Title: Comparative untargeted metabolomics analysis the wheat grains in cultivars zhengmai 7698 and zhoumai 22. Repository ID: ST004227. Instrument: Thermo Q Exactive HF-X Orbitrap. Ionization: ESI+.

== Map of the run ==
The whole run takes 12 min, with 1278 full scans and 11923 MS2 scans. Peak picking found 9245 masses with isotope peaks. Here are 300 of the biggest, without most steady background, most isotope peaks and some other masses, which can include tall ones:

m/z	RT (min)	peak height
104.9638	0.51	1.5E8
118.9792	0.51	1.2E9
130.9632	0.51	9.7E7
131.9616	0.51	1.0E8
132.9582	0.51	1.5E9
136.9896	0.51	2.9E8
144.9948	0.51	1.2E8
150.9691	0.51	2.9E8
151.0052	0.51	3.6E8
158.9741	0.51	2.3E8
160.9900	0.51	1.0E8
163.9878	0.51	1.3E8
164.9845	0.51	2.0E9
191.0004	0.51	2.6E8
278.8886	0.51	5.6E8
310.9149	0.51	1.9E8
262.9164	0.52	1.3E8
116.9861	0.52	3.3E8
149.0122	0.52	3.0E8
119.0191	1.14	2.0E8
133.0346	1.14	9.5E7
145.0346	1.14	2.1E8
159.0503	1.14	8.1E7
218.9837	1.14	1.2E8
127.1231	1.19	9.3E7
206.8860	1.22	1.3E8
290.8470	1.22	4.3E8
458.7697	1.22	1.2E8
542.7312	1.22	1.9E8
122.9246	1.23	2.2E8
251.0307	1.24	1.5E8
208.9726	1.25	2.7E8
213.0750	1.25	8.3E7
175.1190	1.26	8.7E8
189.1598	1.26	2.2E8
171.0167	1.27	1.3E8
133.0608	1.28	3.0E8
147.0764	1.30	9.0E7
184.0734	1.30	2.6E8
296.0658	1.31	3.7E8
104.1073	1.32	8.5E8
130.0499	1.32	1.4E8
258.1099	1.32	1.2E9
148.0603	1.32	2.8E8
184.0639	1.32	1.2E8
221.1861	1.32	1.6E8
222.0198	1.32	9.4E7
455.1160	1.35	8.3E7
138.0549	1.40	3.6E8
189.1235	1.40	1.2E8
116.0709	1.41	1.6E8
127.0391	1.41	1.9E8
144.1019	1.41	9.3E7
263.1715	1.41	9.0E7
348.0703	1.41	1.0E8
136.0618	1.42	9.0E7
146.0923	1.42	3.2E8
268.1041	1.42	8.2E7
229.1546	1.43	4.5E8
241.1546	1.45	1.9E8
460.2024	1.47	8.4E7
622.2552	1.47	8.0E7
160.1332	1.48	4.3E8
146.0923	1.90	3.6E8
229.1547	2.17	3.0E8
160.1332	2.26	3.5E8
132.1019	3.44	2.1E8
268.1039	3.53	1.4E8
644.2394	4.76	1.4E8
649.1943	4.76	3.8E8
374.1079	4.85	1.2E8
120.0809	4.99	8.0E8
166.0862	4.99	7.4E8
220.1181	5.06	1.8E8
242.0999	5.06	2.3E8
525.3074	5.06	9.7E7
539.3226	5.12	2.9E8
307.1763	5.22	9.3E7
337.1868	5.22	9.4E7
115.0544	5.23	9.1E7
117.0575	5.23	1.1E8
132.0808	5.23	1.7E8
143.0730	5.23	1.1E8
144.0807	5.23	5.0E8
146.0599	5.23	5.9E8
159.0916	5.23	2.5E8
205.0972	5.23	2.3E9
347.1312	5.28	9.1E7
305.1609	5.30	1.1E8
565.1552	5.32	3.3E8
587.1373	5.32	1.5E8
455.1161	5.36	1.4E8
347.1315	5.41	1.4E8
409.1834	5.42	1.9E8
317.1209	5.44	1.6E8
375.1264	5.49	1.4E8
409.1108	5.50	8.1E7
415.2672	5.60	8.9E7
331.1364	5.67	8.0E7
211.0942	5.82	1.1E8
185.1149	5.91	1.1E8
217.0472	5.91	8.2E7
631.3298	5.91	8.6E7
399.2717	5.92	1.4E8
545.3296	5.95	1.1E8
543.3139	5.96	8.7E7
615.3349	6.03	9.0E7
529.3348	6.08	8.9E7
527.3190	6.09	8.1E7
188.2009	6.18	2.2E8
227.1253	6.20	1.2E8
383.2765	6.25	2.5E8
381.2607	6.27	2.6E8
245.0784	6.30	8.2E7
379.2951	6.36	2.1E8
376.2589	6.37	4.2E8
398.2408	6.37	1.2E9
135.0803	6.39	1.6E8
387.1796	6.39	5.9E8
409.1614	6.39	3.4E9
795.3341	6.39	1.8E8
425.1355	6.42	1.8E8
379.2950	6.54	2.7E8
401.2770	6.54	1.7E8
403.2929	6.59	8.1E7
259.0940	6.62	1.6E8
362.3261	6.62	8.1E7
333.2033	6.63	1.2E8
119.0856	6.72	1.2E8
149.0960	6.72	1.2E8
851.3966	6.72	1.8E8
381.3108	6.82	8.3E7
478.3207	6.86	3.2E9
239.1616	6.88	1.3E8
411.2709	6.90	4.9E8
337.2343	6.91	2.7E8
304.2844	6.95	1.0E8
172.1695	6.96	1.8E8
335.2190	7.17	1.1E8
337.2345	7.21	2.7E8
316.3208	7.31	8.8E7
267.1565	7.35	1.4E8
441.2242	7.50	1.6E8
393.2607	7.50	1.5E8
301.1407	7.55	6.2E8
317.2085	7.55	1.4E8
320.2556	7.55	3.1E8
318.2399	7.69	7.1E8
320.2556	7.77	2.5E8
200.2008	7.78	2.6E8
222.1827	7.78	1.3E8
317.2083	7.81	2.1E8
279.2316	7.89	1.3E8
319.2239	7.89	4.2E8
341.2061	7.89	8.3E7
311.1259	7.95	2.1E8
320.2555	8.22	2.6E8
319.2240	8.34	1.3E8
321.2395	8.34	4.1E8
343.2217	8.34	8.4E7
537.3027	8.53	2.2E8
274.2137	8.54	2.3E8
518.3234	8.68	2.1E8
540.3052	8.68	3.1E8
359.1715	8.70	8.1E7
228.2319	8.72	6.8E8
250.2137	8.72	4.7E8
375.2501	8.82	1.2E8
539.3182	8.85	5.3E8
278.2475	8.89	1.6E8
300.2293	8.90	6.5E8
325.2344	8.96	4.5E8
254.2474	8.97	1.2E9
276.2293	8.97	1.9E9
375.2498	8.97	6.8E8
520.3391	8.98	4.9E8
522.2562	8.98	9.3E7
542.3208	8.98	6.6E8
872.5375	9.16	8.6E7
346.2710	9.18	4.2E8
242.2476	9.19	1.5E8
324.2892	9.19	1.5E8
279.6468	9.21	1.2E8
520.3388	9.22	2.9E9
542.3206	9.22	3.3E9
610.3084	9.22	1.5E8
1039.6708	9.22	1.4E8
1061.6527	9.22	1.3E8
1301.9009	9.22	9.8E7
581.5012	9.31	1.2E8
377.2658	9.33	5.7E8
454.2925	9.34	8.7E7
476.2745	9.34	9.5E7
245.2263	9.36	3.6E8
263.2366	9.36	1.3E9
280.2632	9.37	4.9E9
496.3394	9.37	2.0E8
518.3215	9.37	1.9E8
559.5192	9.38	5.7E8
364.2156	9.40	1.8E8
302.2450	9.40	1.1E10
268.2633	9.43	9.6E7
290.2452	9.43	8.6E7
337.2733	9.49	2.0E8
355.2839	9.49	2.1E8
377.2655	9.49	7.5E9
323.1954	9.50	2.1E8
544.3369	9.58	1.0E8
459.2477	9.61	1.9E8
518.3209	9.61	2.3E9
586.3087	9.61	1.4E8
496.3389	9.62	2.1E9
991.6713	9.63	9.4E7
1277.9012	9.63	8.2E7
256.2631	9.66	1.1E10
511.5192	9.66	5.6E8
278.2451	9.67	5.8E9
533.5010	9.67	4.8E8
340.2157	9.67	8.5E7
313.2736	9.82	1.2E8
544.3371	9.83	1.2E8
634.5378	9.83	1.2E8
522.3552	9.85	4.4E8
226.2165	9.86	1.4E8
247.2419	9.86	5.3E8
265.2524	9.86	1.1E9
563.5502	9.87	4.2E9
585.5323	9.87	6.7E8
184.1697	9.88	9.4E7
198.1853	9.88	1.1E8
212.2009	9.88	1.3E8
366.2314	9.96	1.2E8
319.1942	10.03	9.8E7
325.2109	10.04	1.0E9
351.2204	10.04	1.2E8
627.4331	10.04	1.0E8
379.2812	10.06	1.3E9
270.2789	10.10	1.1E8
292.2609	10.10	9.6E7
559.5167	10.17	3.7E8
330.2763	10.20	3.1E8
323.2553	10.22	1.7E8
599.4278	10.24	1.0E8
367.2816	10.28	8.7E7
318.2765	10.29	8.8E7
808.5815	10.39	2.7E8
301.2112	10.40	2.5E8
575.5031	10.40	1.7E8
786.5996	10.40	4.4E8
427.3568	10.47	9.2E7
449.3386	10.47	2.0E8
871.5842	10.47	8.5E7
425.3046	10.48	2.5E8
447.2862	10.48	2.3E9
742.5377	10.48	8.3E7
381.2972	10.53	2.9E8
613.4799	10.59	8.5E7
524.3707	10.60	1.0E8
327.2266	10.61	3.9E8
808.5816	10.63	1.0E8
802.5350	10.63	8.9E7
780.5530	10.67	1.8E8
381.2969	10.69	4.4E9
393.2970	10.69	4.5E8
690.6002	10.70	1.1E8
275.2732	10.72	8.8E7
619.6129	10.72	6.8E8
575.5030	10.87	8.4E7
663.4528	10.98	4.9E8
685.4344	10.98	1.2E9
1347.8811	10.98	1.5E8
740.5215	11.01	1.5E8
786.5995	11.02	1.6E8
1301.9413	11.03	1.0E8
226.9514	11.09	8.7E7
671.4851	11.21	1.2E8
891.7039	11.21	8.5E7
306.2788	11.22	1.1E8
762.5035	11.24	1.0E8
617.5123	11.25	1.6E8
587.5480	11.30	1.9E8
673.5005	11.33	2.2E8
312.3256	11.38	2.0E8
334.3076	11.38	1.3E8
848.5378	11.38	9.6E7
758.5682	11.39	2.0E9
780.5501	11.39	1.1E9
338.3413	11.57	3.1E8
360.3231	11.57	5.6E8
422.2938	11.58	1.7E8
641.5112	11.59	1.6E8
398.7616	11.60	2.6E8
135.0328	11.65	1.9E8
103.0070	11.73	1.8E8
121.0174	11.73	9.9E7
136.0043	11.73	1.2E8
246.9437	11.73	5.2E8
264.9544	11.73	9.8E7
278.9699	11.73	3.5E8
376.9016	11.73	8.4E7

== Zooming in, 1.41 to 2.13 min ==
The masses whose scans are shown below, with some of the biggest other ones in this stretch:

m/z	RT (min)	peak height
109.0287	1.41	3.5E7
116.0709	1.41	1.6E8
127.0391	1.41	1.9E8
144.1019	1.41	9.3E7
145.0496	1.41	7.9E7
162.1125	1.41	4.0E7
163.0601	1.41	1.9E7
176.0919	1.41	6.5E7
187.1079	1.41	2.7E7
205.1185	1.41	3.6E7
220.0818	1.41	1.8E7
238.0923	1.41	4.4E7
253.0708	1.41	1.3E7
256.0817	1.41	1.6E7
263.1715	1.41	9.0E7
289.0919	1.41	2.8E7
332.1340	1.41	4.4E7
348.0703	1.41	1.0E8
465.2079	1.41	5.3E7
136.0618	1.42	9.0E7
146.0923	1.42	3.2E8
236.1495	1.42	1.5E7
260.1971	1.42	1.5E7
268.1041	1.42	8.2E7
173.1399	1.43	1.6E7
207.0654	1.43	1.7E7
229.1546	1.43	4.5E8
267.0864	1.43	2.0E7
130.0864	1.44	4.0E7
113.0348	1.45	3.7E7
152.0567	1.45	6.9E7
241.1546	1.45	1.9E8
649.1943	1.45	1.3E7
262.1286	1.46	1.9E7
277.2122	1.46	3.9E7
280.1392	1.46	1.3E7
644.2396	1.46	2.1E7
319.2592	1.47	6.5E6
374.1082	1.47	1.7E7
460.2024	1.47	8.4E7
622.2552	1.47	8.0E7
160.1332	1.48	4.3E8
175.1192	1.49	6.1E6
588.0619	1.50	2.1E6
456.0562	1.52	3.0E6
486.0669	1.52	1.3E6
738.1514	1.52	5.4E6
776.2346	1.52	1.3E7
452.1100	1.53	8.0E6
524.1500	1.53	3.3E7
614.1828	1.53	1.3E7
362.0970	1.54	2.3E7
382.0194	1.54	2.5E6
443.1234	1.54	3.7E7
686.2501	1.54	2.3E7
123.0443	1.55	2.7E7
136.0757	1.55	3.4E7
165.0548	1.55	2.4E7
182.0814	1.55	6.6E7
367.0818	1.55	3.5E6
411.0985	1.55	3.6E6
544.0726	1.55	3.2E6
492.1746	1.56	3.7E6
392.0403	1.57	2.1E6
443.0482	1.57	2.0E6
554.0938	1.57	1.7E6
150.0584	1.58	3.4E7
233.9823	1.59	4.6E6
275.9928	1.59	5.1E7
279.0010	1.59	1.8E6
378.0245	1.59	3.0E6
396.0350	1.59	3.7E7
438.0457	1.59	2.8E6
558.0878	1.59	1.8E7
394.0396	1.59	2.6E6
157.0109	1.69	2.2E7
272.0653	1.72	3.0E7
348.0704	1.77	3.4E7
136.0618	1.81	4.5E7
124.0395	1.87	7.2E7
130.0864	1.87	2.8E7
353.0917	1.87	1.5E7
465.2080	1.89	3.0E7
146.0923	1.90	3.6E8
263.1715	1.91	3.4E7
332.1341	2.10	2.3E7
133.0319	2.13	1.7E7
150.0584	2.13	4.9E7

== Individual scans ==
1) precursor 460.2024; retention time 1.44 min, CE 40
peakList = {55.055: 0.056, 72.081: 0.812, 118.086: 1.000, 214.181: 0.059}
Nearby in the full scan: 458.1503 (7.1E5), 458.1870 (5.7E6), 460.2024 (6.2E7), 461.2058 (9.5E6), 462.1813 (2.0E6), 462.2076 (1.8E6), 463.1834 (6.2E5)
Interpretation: Tentative composition C17H34NO13+. Another ion of the same compound would help confirm this. Confidence 0.88.
Annotated peaks:
m/z 55.055 C4H7+
m/z 72.081 C4H10N+
m/z 118.086 C5H12NO2+
m/z 214.181 C12H24NO2+

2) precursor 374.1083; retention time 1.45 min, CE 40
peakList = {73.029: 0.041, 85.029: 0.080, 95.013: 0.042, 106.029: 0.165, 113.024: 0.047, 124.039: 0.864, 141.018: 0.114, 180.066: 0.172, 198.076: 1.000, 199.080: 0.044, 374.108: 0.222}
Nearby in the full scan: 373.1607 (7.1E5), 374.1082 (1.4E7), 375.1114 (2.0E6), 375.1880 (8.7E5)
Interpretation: The ion is C15H20NO10+. Confidence 1.00. Class: Organooxygen compounds.
Annotated peaks:
m/z 73.029 C3H5O2+
m/z 85.029 C4H5O2+
m/z 95.013 C5H3O2+
m/z 106.029 C6H4NO+
m/z 113.024 C5H5O3+
m/z 124.039 C6H6NO2+
m/z 141.018 C6H5O4+
m/z 180.066 C9H10NO3+
m/z 198.076 C9H12NO4+
m/z 374.108 C15H20NO10+ precursor

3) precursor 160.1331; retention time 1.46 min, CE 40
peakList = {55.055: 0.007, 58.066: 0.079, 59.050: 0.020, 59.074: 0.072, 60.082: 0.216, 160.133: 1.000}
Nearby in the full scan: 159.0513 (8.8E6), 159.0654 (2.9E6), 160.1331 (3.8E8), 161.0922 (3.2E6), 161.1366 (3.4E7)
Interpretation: The ion is C8H18NO2+. Confidence 1.00.
Annotated peaks:
m/z 58.066 C3H8N+
m/z 59.050 C3H7O+
m/z 60.082 C3H10N+
m/z 160.133 C8H18NO2+ precursor

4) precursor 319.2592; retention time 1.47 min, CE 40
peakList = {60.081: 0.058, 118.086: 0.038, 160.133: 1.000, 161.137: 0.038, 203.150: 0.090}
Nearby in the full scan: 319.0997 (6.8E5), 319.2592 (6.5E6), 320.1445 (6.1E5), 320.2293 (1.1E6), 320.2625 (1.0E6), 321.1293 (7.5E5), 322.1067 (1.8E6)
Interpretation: The ion is C16H35N2O4+. Confidence 0.94.
Annotated peaks:
m/z 60.081 C3H10N+
m/z 160.133 C8H18NO2+

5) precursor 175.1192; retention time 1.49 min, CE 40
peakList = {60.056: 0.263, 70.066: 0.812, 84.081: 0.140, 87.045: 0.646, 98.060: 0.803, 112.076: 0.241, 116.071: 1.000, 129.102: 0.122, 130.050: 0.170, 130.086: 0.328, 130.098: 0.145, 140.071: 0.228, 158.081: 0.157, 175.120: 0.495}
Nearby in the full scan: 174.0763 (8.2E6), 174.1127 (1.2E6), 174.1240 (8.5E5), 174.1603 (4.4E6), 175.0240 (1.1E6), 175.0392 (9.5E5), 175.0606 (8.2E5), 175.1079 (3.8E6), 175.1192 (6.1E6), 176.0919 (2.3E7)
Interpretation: Likely Arginine, NC(N)=NCCCC(N)C(=O)O (C6H14N4O2, [M+H]+). Confidence 0.77. Class: Carboxylic acids and derivatives. The spectrum may be mixed.
Annotated peaks:
m/z 70.066 C4H8N+
m/z 84.081 C5H10N+
m/z 87.045 C4H7O2+
m/z 98.060 C5H8NO+
m/z 116.071 C5H10NO2+ from *CCCC(N)C(=O)O
m/z 130.098 C5H12N3O+
m/z 175.120 C6H15N4O2+ precursor
Structure candidates for C6H14N4O2 [M+H]+, most likely first:
0.77 Arginine, NC(N)=NCCCC(N)C(=O)O
0.23 not listed

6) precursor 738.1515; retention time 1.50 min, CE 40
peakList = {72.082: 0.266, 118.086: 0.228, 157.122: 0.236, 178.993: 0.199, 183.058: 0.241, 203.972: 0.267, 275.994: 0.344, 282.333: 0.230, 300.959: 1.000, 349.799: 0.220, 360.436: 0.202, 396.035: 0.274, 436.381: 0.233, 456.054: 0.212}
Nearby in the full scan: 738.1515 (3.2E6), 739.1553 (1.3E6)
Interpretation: Formula candidates: C23H38N3O20P2+ 0.58. Top candidate: [M+H]+ of C23H37N3O20P2. Assuming C23H38N3O20P2+: assigned ions: 300.959 C6H6O12P+, 203.972 C4H4N3O3P2+, 157.122 C9H17O2+, 118.086 C5H12NO2+, 72.082 C4H10N+. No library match.

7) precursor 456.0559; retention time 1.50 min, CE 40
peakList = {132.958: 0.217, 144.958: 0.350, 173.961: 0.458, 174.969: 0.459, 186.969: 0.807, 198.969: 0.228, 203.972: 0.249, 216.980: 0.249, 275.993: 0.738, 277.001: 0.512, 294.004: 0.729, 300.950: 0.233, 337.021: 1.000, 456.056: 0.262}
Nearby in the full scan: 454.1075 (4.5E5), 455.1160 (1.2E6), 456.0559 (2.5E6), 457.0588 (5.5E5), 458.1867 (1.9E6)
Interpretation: Likely inorganic or metal-containing ion. Confidence 0.80.

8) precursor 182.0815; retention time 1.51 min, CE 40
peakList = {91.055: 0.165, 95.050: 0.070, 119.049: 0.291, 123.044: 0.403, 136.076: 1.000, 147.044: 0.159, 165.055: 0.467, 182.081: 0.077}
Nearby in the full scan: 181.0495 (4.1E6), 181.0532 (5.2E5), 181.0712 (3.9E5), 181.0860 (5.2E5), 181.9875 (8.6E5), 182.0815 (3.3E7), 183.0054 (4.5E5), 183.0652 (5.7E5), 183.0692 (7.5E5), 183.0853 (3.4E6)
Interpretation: Putatively Tyrosine (C9H11NO3, [M+H]+): NC(Cc1ccc(O)cc1)C(=O)O.
Annotated peaks:
m/z 91.055 C7H7+
m/z 95.050 C6H7O+
m/z 119.049 C8H7O+
m/z 123.044 C7H7O2+
m/z 136.076 C8H10NO+
m/z 147.044 C9H7O2+
m/z 165.055 C9H9O3+
m/z 182.081 C9H12NO3+ precursor

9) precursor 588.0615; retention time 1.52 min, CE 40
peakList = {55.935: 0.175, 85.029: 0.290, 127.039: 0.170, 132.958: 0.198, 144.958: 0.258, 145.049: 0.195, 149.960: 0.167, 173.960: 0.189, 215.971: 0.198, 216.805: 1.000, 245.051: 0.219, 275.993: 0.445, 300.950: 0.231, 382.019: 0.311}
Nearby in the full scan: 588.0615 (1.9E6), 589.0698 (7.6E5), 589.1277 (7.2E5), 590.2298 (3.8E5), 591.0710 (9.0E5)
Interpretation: Fragments with one fitting formula: 85.029 C4H5O2+. Formula: undetermined. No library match.

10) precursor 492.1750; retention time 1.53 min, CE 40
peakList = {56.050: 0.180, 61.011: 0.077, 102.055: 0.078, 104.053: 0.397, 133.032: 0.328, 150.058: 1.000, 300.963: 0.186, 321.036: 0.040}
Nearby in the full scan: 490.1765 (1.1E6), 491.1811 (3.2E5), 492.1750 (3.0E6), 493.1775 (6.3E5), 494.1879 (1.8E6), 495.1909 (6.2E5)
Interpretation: Formula candidates: C27H27FN3O3S+ 0.56. Top candidate: [M+H]+ of C27H26FN3O3S. Assuming C27H27FN3O3S+: peaks explained: 150.058 C5H12NO2S+, 133.032 C5H9O2S+, 104.053 C4H10NS+, 102.055 C4H8NO2+, 61.011 C2H5S+, 56.050 C3H6N+. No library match.

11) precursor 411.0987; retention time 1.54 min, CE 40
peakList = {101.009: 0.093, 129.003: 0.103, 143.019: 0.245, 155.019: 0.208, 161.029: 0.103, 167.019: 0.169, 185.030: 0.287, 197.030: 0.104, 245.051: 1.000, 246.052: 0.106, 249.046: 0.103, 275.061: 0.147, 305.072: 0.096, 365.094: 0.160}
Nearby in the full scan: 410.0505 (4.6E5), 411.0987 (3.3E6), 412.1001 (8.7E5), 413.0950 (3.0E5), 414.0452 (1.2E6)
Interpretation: Losses from the precursor: CH2O2 to 365.094, C6H10O5 to 249.046. Formula candidates: C19H20N2NaO5S+ 0.14. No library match.

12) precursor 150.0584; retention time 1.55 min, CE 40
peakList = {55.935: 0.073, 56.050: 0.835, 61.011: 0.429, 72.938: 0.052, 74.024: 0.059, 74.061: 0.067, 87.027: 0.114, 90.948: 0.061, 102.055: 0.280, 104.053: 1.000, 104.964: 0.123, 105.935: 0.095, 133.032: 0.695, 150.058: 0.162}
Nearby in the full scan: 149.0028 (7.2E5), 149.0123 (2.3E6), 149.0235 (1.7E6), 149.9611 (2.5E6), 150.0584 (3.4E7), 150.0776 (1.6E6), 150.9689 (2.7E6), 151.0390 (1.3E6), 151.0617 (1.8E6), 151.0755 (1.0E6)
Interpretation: Level 2: Methionine | C5H11NO2S | [M+H]+ | CSCCC(N)C(=O)O. (Carboxylic acids and derivatives).
Annotated peaks:
m/z 56.050 C3H6N+
m/z 61.011 C2H5S+
m/z 74.024 C2H4NO2+
m/z 74.061 C3H8NO+
m/z 87.027 C4H7S+
m/z 102.055 C4H8NO2+
m/z 104.053 C4H10NS+
m/z 133.032 C5H9O2S+
m/z 150.058 C5H12NO2S+ precursor

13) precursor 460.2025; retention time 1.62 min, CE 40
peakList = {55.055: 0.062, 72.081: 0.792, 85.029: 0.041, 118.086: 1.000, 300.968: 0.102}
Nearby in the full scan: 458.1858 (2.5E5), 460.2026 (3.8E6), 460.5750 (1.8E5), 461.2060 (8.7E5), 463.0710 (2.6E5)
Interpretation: Tentative composition C17H34NO13+. Another ion of the same compound would help confirm this. Confidence 0.60.
Annotated peaks:
m/z 55.055 C4H7+
m/z 72.081 C4H10N+
m/z 85.029 C4H5O2+
m/z 118.086 C5H12NO2+

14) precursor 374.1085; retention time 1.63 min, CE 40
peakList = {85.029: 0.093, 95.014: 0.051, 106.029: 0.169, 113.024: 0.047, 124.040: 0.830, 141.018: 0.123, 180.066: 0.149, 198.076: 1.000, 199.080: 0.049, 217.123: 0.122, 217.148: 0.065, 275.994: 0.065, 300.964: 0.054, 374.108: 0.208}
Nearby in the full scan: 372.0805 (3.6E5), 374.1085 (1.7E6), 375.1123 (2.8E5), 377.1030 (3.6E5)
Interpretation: The ion is C15H20NO10+. Confidence 1.00.
Annotated peaks:
m/z 85.029 C4H5O2+
m/z 95.014 C5H3O2+
m/z 106.029 C6H4NO+
m/z 113.024 C5H5O3+
m/z 124.040 C6H6NO2+
m/z 141.018 C6H5O4+
m/z 180.066 C9H10NO3+
m/z 198.076 C9H12NO4+
m/z 374.108 C15H20NO10+ precursor

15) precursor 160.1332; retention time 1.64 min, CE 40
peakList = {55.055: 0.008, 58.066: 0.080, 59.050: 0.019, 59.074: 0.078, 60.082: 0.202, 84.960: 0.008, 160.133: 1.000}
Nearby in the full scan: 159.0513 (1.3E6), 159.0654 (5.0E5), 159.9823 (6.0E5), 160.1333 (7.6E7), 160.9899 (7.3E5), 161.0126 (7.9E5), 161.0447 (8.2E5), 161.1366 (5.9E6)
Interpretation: The ion is C8H18NO2+. Confidence 1.00.
Annotated peaks:
m/z 58.066 C3H8N+
m/z 59.050 C3H7O+
m/z 60.082 C3H10N+
m/z 160.133 C8H18NO2+ precursor

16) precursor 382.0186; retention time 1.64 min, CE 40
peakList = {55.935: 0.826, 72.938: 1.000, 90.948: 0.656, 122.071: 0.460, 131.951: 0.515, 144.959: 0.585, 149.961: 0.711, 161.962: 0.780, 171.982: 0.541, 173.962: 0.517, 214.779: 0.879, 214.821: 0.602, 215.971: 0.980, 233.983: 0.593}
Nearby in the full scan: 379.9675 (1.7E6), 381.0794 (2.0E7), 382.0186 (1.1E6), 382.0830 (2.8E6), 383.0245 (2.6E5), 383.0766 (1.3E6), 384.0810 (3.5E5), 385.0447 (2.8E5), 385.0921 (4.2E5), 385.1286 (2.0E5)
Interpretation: Likely inorganic or metal-containing ion. Confidence 0.80. The spectrum may be mixed.

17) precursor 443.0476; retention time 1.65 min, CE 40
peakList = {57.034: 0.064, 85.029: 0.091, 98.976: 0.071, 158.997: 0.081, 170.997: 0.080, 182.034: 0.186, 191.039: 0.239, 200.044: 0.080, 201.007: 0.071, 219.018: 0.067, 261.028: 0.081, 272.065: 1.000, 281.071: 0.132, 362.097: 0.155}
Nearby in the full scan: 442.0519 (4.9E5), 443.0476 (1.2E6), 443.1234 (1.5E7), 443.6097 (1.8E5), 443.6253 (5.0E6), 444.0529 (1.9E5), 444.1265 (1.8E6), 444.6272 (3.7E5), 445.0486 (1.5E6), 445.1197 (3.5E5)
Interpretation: Fragments with one fitting formula: 85.029 C4H5O2+, 57.034 C3H5O+. Formula: undetermined. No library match. The spectrum may be mixed.

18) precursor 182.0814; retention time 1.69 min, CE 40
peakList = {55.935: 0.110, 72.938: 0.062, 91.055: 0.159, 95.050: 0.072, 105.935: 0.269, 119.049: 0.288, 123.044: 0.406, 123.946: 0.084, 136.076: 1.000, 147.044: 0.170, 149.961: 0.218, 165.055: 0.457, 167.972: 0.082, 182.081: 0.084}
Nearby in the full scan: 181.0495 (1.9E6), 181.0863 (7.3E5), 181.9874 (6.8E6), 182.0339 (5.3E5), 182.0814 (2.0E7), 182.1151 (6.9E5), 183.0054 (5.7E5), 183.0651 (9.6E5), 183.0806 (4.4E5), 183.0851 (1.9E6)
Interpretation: [M+H]+ of C9H11NO3; probably Tyrosine, NC(Cc1ccc(O)cc1)C(=O)O or a near isomer. Confidence 0.90. Class: Carboxylic acids and derivatives.
Annotated peaks:
m/z 91.055 C7H7+
m/z 95.050 C6H7O+
m/z 119.049 C8H7O+
m/z 123.044 C7H7O2+
m/z 136.076 C8H10NO+
m/z 147.044 C9H7O2+
m/z 165.055 C9H9O3+
m/z 182.081 C9H12NO3+ precursor
Structure candidates for C9H11NO3 [M+H]+, most likely first:
0.50 Tyrosine, NC(Cc1ccc(O)cc1)C(=O)O
0.50 not listed

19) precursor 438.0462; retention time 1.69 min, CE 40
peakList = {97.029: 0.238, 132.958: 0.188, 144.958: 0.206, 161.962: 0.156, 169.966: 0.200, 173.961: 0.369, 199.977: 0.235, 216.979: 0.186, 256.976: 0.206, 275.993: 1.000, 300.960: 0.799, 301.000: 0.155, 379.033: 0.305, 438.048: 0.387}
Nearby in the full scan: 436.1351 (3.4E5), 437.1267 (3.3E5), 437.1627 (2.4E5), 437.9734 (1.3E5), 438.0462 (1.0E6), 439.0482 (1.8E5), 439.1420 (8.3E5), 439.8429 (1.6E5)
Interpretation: Likely inorganic or metal-containing ion. Confidence 0.80.

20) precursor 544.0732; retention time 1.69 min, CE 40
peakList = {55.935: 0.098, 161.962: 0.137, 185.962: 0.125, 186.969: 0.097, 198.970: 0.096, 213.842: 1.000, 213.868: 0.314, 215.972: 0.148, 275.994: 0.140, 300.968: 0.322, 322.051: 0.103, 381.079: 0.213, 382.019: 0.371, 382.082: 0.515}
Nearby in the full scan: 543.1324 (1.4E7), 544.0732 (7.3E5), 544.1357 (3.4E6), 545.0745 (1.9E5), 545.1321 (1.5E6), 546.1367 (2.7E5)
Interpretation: Likely inorganic or metal-containing ion. A better scan would help confirm this. Confidence 0.78. The spectrum may be mixed.

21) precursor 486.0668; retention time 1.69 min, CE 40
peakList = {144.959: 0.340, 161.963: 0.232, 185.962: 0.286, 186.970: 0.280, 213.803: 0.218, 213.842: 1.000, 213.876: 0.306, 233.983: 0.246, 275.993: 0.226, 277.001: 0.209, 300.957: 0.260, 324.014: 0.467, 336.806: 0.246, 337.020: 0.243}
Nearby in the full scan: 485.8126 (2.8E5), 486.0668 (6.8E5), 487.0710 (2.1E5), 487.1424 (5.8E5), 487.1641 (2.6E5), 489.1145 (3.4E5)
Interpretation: Likely inorganic or metal-containing ion. Confidence 0.65.

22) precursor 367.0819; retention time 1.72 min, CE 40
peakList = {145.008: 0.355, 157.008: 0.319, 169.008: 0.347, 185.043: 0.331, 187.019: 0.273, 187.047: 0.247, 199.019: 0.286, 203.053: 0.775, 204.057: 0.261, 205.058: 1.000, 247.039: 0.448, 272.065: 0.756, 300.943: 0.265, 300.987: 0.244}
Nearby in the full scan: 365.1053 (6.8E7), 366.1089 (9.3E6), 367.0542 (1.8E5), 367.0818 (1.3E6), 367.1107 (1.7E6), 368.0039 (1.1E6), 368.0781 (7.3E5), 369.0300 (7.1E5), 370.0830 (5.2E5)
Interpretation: Formula: undetermined. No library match. The spectrum may be mixed.

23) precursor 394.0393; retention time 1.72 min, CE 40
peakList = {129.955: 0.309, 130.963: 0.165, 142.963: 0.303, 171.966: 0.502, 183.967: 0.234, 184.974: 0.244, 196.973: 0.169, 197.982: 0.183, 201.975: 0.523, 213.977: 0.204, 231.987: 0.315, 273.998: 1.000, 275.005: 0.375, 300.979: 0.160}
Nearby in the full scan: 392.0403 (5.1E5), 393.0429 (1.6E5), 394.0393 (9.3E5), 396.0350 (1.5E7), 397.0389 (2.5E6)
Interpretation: Likely inorganic or metal-containing ion. Confidence 0.80.

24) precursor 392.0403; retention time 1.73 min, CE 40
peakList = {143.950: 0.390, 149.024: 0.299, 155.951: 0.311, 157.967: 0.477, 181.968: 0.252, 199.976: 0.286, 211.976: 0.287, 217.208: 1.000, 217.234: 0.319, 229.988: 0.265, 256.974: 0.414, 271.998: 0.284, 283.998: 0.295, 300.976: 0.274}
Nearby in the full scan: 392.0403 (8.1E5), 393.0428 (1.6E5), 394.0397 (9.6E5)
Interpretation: Likely inorganic or metal-containing ion. A better scan would help confirm this. Confidence 0.78.

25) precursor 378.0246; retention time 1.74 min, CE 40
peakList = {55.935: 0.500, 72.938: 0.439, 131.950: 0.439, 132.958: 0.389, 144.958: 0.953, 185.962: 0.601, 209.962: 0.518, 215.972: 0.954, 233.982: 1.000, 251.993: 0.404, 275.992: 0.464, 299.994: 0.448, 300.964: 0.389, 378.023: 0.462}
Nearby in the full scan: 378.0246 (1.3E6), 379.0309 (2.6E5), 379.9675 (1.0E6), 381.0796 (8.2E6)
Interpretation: Likely inorganic or metal-containing ion. Confidence 0.80.

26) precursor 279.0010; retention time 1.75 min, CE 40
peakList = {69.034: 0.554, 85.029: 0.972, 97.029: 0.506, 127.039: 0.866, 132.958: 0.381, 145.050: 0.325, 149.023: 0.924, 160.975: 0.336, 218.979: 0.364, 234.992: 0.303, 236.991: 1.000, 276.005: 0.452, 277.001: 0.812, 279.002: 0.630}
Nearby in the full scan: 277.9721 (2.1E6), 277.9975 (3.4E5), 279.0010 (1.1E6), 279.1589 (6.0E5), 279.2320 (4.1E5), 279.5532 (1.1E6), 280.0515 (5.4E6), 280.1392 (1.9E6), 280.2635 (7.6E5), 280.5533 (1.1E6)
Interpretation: Likely metal adduct ion. Confidence 0.56. The spectrum may be mixed.

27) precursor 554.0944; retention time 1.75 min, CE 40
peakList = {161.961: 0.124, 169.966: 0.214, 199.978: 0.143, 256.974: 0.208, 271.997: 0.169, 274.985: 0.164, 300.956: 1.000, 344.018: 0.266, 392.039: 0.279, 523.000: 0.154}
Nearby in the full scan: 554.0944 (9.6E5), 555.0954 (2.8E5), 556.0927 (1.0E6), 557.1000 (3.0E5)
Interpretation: Likely inorganic or metal-containing ion. Confidence 0.65.

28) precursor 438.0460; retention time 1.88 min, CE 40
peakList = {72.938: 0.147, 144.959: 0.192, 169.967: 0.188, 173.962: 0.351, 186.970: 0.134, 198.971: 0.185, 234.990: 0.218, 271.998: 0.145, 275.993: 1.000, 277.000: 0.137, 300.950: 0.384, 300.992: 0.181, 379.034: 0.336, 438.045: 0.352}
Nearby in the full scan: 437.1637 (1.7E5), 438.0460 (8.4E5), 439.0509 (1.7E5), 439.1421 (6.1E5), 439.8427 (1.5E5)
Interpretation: Likely inorganic or metal-containing ion. Confidence 0.80.

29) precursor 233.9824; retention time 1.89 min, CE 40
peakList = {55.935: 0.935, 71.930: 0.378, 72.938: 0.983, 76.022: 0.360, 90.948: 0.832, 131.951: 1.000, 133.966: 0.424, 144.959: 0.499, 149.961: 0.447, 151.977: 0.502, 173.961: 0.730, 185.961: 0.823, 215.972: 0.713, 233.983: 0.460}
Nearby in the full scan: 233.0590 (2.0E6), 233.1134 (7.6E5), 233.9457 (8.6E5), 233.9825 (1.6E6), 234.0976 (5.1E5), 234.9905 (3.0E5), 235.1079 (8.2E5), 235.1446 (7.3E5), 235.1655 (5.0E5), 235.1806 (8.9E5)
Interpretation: Likely inorganic or metal-containing ion. Confidence 0.80.

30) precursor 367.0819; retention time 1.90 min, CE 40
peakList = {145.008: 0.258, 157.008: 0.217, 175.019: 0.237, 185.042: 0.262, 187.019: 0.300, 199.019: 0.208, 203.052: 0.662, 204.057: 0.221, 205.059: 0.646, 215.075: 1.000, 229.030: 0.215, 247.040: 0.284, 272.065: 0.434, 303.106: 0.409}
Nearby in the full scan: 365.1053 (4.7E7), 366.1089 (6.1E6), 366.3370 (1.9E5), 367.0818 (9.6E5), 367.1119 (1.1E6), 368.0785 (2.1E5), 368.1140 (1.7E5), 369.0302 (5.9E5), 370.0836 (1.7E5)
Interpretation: Formula: undetermined. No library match. The spectrum may be mixed.

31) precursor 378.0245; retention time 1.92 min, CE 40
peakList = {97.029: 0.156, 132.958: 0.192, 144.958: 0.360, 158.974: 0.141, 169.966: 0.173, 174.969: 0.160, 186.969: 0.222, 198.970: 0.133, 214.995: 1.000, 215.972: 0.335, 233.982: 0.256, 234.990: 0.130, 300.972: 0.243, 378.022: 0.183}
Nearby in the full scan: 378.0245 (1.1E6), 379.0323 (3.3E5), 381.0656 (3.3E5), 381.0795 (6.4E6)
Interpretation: Likely inorganic or metal-containing ion. Confidence 0.65.

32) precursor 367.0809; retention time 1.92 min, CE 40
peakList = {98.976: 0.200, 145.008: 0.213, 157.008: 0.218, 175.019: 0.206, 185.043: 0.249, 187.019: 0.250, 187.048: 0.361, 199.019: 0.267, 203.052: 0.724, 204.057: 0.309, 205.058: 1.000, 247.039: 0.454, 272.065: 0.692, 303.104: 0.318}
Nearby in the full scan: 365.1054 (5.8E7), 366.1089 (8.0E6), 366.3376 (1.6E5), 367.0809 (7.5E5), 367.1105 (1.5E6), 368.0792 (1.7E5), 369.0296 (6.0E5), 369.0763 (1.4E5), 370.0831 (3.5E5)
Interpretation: Formula: undetermined. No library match. The spectrum may be mixed.

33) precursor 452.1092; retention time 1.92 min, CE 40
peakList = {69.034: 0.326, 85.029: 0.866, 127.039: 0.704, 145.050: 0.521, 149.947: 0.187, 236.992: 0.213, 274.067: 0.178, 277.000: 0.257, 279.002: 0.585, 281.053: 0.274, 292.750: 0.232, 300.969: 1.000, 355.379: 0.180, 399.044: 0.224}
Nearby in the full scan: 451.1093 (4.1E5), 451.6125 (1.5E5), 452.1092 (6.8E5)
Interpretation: Fragments with one fitting formula: 85.029 C4H5O2+, 69.034 C4H5O+. Formula: undetermined. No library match.

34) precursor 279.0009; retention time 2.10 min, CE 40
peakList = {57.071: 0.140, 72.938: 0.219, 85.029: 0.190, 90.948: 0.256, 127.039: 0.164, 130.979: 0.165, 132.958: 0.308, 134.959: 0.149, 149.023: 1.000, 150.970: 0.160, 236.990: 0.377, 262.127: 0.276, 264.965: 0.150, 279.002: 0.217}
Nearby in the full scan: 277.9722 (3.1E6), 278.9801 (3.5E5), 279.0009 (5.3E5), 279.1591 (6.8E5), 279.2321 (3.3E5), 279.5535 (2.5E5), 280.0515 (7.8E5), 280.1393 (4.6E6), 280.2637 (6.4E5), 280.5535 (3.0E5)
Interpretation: Losses from the precursor: C2H2O to 236.990. Fragments with one fitting formula: 127.039 C6H7O3+, 85.029 C4H5O2+. Formula: undetermined. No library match. The spectrum may be mixed.

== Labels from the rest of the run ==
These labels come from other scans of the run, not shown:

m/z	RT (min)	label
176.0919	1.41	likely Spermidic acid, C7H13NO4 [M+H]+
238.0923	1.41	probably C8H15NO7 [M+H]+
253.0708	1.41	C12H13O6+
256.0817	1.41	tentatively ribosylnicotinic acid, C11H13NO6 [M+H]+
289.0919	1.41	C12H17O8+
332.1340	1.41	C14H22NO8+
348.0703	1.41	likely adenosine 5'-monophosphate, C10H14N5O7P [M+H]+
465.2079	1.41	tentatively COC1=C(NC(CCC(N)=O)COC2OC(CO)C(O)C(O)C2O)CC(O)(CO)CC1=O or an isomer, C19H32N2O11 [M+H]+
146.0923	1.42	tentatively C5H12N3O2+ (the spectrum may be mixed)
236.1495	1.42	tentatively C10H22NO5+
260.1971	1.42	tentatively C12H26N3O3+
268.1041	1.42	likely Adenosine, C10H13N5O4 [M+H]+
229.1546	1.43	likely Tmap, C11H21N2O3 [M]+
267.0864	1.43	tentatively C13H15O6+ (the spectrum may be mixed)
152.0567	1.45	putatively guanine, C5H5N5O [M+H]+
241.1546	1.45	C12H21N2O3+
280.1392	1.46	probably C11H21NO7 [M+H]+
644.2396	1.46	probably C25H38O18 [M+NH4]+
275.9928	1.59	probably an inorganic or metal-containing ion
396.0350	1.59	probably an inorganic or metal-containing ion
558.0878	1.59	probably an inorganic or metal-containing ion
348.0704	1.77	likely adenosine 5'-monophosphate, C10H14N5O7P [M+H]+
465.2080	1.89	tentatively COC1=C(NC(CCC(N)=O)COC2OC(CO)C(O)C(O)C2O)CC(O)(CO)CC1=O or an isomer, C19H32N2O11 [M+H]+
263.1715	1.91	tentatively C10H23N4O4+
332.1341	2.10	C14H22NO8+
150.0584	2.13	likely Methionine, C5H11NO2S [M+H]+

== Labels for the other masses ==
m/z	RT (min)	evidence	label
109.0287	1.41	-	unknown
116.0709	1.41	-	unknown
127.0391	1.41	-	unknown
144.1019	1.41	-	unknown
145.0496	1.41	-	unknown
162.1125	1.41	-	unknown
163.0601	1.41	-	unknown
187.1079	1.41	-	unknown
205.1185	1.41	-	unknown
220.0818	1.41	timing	probably [M+H-H2O]+ of the molecule that gives 238.0923 (C8H15NO7)
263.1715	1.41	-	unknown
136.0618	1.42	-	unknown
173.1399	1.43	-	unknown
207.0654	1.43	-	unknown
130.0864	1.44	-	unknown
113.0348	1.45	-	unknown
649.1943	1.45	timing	probably [M+Na]+ of the molecule that gives 644.2396 (C25H38O18)
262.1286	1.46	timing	probably [M+H-H2O]+ of the molecule that gives 280.1392 (C11H21NO7)
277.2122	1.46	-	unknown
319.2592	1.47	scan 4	C16H35N2O4+
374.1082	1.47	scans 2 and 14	C15H20NO10+
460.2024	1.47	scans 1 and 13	tentatively C17H34NO13+
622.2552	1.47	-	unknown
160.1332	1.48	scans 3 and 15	C8H18NO2+
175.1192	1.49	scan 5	likely Arginine, C6H14N4O2 [M+H]+ (the spectrum may be mixed)
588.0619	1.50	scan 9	unknown
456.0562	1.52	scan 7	probably an inorganic or metal-containing ion
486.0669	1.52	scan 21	probably an inorganic or metal-containing ion
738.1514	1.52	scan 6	unknown
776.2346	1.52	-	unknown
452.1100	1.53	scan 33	unknown
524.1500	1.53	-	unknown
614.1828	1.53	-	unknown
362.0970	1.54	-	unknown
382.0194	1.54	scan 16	probably an inorganic or metal-containing ion
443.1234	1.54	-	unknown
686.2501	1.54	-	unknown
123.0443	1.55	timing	probably an in-source fragment of the molecule that gives 182.0814 (putatively Tyrosine)
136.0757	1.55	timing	probably an in-source fragment of the molecule that gives 182.0814 (putatively Tyrosine)
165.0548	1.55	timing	probably [M+H-NH3]+ of the molecule that gives 182.0814 (putatively Tyrosine)
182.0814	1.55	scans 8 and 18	putatively Tyrosine, C9H11NO3 [M+H]+
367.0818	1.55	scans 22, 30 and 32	unknown
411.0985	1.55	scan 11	unknown
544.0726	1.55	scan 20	probably an inorganic or metal-containing ion
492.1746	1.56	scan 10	unknown
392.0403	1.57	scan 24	probably an inorganic or metal-containing ion
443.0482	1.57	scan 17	unknown
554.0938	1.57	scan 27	probably an inorganic or metal-containing ion
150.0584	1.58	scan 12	putatively Methionine, C5H11NO2S [M+H]+
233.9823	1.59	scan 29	probably an inorganic or metal-containing ion
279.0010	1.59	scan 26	probably a metal adduct ion
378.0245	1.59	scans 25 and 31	probably an inorganic or metal-containing ion
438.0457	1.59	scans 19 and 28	probably an inorganic or metal-containing ion
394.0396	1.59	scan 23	probably an inorganic or metal-containing ion
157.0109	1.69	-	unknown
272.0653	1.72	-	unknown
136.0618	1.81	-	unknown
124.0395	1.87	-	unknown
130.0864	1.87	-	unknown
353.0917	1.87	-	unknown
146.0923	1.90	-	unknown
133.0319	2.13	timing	probably [M+H-NH3]+ of the molecule that gives 150.0584 (likely Methionine)

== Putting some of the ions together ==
- At 1.41 min, 2 masses probably come from one molecule, C8H15NO7: 238.0923 [M+H]+ and 220.0818 [M+H-H2O]+.
- At 1.46 min, 2 masses probably come from one molecule, C25H38O18: 644.2396 [M+NH4]+ and 649.1943 [M+Na]+.
- At 1.46 min, 2 masses probably come from one molecule, C11H21NO7: 280.1392 [M+H]+ and 262.1286 [M+H-H2O]+.
- At 1.55 min, 4 masses probably come from one molecule, putatively Tyrosine (C9H11NO3): 182.0814 [M+H]+, 165.0548 [M+H-NH3]+, 123.0443 fragment and 136.0757 fragment.
- At 2.13 min, 2 masses probably come from one molecule, likely Methionine (C5H11NO2S): 150.0584 [M+H]+ and 133.0319 [M+H-NH3]+.